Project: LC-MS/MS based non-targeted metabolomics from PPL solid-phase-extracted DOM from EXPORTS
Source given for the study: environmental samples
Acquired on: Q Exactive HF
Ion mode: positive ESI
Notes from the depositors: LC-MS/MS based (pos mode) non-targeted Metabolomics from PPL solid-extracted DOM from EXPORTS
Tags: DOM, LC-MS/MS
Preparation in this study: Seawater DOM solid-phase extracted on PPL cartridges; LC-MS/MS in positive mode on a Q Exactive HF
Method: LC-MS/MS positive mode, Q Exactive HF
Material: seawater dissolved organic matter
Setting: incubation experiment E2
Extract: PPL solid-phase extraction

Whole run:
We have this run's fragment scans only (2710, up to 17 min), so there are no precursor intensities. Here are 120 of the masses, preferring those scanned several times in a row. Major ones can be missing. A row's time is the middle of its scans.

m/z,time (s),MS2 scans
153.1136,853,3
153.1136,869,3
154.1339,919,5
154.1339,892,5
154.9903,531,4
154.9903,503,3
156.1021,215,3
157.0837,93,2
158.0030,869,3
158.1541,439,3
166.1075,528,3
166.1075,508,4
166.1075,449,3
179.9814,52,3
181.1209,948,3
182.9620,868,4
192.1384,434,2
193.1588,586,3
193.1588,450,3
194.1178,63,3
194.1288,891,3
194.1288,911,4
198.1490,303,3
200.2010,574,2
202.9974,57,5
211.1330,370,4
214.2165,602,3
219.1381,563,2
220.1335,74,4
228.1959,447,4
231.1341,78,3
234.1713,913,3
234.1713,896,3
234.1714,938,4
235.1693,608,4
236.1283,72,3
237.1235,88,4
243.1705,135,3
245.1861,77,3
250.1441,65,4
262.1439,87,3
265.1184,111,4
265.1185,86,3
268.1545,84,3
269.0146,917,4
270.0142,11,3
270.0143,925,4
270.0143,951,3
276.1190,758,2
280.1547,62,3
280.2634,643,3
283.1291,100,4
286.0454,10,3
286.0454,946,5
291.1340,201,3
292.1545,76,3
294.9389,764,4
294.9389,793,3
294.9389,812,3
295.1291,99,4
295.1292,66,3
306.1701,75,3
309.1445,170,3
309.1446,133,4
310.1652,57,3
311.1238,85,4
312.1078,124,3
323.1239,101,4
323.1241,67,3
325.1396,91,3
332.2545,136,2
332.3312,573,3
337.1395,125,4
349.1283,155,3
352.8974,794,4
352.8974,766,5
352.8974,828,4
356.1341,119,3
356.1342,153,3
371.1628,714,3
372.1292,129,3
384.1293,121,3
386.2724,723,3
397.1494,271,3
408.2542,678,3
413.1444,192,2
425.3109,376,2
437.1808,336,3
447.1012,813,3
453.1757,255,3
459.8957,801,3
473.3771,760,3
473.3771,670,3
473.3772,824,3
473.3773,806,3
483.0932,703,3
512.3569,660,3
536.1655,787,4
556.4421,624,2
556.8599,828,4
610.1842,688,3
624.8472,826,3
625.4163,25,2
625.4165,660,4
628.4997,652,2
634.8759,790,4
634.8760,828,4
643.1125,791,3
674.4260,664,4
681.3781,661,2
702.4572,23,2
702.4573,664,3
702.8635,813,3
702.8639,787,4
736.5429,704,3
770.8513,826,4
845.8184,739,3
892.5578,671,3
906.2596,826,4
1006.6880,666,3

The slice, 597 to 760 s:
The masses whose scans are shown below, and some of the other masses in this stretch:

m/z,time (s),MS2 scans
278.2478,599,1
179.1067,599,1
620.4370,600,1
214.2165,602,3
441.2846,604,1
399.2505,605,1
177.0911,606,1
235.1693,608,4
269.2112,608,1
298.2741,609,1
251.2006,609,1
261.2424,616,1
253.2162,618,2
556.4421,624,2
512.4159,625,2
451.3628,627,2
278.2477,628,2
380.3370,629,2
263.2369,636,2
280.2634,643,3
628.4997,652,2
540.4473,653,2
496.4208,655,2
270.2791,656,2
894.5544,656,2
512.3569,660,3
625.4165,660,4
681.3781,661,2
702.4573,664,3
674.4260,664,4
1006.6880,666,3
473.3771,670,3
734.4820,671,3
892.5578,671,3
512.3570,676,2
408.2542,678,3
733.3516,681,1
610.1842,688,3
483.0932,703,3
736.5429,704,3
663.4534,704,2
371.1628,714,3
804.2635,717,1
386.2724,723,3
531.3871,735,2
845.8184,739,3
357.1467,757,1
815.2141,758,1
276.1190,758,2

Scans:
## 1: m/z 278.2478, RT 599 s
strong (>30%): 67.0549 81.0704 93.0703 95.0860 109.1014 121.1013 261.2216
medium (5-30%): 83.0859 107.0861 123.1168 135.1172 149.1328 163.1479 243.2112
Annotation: Ion formula C18H32NO+; adduct and structure open. Confidence 0.98. Class: Fatty Acyls.
Fragment ions:
67.0549 C5H7+
81.0704 C6H9+
83.0859 C6H11+
93.0703 C7H9+
95.0860 C7H11+
107.0861 C8H11+
109.1014 C8H13+
121.1013 C9H13+
123.1168 C9H15+
135.1172 C10H15+
149.1328 C11H17+
163.1479 C12H19+
243.2112 C18H27+ (H2O + NH3 lost)
261.2216 C18H29O+ (NH3 lost)

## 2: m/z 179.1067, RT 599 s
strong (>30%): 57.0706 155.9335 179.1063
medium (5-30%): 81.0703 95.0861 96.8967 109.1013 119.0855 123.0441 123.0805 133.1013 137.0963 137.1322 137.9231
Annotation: C11H15O2+; most likely C11H14O2 as [M+H]+. No structure assigned. Confidence 0.95.
Fragment ions:
57.0706 C4H9+
81.0703 C6H9+ (C5H6O2 lost)
95.0861 C7H11+ (C4H4O2 lost)
109.1013 C8H13+ (C3H2O2 lost)
119.0855 C9H11+ (C2H4O2 lost)
123.0441 C7H7O2+ (C4H8 lost)
123.0805 C8H11O+ (C3H4O lost)
133.1013 C10H13+ (CH2O2 lost)
137.0963 C9H13O+ (C2H2O lost)
179.1063 C11H15O2+ precursor

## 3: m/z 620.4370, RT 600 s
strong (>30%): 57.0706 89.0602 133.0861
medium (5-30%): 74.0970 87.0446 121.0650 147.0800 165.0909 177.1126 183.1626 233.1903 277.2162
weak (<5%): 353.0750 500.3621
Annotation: Ion formula C32H62NO10+; adduct and structure open. Confidence 1.00.
Fragment ions:
57.0706 C4H9+
87.0446 C4H7O2+
89.0602 C4H9O2+
121.0650 C8H9O+
133.0861 C6H13O3+
147.0800 C10H11O+
165.0909 C10H13O2+
177.1126 C8H17O4+
233.1903 C16H25O+
277.2162 C18H29O2+

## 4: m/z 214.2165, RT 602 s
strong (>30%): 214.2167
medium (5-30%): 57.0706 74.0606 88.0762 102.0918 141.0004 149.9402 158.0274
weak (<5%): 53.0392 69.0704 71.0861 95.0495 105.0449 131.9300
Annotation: C13H28NO+; most likely C13H27NO as [M+H]+. No structure assigned. Confidence 0.97.
Fragment ions:
53.0392 C4H5+
57.0706 C4H9+
69.0704 C5H9+
71.0861 C5H11+
74.0606 C3H8NO+
88.0762 C4H10NO+
102.0918 C5H12NO+
214.2167 C13H28NO+ precursor
Chance of each structure for C13H27NO [M+H]+:
Tridecanamide, CCCCCCCCCCCCC(N)=O, p=50%
something else, p=50%

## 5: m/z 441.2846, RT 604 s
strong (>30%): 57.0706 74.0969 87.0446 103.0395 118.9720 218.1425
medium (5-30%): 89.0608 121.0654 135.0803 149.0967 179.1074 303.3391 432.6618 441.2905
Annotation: Ion formula C24H41O7+; adduct and structure open. A better scan would help confirm this.

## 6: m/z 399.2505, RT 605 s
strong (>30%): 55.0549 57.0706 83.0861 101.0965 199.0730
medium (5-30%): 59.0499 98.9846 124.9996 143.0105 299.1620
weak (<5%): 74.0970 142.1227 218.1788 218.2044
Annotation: C18H39O7P, seen as [M+H]+. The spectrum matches Tri(butoxyethyl)phosphate, CCCCOCCOP(=O)(OCCOCCCC)OCCOCCCC (MSI level 2).
Fragment ions:
55.0549 C4H7+
57.0706 C4H9+
59.0499 C3H7O+
83.0861 C6H11+
98.9846 H4O4P+
101.0965 C6H13O+
124.9996 C2H6O4P+
143.0105 C2H8O5P+
199.0730 C6H16O5P+
299.1620 C12H28O6P+

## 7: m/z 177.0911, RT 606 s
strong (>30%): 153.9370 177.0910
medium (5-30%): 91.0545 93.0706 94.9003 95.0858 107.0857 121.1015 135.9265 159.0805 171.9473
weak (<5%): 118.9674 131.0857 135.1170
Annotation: Ion formula C11H13O2+; adduct and structure open.

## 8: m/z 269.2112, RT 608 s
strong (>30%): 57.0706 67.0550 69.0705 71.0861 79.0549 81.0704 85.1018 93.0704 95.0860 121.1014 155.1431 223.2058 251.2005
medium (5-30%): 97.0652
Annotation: Ion formula C16H29O3+; adduct and structure open. Confidence 0.99.
Fragment ions:
57.0706 C4H9+
67.0550 C5H7+
69.0705 C5H9+
71.0861 C5H11+
79.0549 C6H7+
81.0704 C6H9+
85.1018 C6H13+
93.0704 C7H9+
95.0860 C7H11+
97.0652 C6H9O+
121.1014 C9H13+
155.1431 C10H19O+
223.2058 C15H27O+ (CH2O2 lost)
251.2005 C16H27O2+ (H2O lost)

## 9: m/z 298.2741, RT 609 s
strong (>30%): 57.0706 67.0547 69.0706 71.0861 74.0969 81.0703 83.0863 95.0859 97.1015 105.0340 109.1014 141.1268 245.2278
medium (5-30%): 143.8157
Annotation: Ion formula C18H36NO2+; adduct and structure open. Confidence 1.00.
Fragment ions:
57.0706 C4H9+
67.0547 C5H7+
69.0706 C5H9+
71.0861 C5H11+
81.0703 C6H9+
83.0863 C6H11+
95.0859 C7H11+
97.1015 C7H13+
109.1014 C8H13+
141.1268 C9H17O+
245.2278 C18H29+ (2 H2O + NH3 lost)

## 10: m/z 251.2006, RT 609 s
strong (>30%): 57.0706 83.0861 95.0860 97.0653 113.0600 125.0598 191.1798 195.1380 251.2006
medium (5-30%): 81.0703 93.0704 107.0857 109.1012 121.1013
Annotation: Ion formula C16H27O2+; adduct and structure open. Confidence 1.00.
Fragment ions:
57.0706 C4H9+
81.0703 C6H9+
83.0861 C6H11+
93.0704 C7H9+
95.0860 C7H11+
97.0653 C6H9O+
107.0857 C8H11+
109.1012 C8H13+
113.0600 C6H9O2+
121.1013 C9H13+
125.0598 C7H9O2+
191.1798 C14H23+ (C2H4O2 lost)
195.1380 C12H19O2+ (C4H8 lost)
251.2006 C16H27O2+ precursor

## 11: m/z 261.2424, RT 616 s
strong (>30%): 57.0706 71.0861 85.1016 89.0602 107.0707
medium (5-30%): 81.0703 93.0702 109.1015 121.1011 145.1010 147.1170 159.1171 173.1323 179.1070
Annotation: Likely 2-(2-undecoxyethoxy)ethanol, CCCCCCCCCCCOCCOCCO or a close isomer (C15H32O3, [M+H]+). Confidence 0.72.
Fragment ions:
57.0706 C4H9+
71.0861 C5H11+
81.0703 C6H9+
85.1016 C6H13+
93.0702 C7H9+
107.0707 C4H11O3+
109.1015 C8H13+
121.1011 C9H13+

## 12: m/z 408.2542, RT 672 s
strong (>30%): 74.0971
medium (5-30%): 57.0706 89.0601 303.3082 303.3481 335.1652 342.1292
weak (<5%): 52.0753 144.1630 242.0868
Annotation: Fragments with one fitting formula: 89.0601 C4H9O2+, 74.0971 C4H12N+. Candidate ion formulas, none certain: C26H34NO3+, score 0.28.

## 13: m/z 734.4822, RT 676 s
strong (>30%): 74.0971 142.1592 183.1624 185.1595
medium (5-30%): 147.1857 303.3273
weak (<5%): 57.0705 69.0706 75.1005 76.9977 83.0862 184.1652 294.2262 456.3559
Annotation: Fragments with one fitting formula: 142.1592 C9H20N+, 74.0971 C4H12N+.

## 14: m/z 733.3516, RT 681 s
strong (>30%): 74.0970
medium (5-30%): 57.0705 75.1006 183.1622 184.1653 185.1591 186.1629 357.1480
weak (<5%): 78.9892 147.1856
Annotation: Fragments with one fitting formula: 74.0970 C4H12N+, 57.0705 C4H9+.

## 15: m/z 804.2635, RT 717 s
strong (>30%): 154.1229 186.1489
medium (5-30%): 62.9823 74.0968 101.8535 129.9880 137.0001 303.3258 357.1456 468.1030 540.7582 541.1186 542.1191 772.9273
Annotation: Fragments with one fitting formula: 154.1229 C9H16NO+, 74.0968 C4H12N+.

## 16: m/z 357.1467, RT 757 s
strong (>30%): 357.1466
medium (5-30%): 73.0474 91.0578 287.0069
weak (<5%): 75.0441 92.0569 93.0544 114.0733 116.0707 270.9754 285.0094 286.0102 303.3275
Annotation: Fragments with one fitting formula: 116.0707 C5H10NO2+, 75.0441 C3H7O2+.

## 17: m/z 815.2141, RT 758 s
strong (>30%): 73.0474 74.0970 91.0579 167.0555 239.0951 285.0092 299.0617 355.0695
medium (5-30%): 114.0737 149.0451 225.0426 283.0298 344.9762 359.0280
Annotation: Reads as siloxane background ion. Confidence 0.95.

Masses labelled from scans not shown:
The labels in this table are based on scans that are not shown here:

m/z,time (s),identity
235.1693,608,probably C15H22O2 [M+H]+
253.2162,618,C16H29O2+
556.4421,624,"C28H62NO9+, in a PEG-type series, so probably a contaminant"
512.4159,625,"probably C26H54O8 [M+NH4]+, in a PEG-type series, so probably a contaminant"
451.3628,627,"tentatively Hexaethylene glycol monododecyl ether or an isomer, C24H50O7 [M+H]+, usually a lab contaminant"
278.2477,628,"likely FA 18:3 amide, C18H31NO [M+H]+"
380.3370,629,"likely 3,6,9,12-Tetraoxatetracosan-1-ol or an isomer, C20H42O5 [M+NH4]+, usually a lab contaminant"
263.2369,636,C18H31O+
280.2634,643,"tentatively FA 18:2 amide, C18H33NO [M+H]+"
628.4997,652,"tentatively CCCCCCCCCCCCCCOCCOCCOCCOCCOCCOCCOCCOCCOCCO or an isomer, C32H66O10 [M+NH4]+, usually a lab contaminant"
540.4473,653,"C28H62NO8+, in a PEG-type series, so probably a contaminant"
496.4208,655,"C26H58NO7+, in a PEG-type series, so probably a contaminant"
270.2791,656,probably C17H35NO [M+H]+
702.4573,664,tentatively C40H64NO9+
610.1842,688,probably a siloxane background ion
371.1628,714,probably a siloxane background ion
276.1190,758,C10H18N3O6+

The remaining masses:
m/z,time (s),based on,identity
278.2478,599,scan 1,C18H32NO+
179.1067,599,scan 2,probably C11H14O2 [M+H]+
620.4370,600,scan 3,C32H62NO10+
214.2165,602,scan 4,probably C13H27NO [M+H]+
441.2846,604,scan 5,probably C24H41O7+
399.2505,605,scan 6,"putatively Tri(butoxyethyl)phosphate, C18H39O7P [M+H]+, usually a lab contaminant"
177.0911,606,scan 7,probably C11H13O2+
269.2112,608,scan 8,C16H29O3+
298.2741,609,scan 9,C18H36NO2+
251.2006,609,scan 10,C16H27O2+
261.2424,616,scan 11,"likely 2-(2-undecoxyethoxy)ethanol or an isomer, C15H32O3 [M+H]+, usually a lab contaminant"
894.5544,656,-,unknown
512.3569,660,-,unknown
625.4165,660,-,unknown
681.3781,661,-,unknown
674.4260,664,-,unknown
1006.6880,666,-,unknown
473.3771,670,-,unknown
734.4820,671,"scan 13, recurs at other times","unknown (perhaps background, or a peak's tail)"
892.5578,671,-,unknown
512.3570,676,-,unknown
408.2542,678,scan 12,unknown
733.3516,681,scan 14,unknown
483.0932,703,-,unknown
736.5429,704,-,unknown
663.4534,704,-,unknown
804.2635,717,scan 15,unknown
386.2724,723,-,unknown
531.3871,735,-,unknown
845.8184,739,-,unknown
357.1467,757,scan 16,unknown
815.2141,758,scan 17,probably a siloxane background ion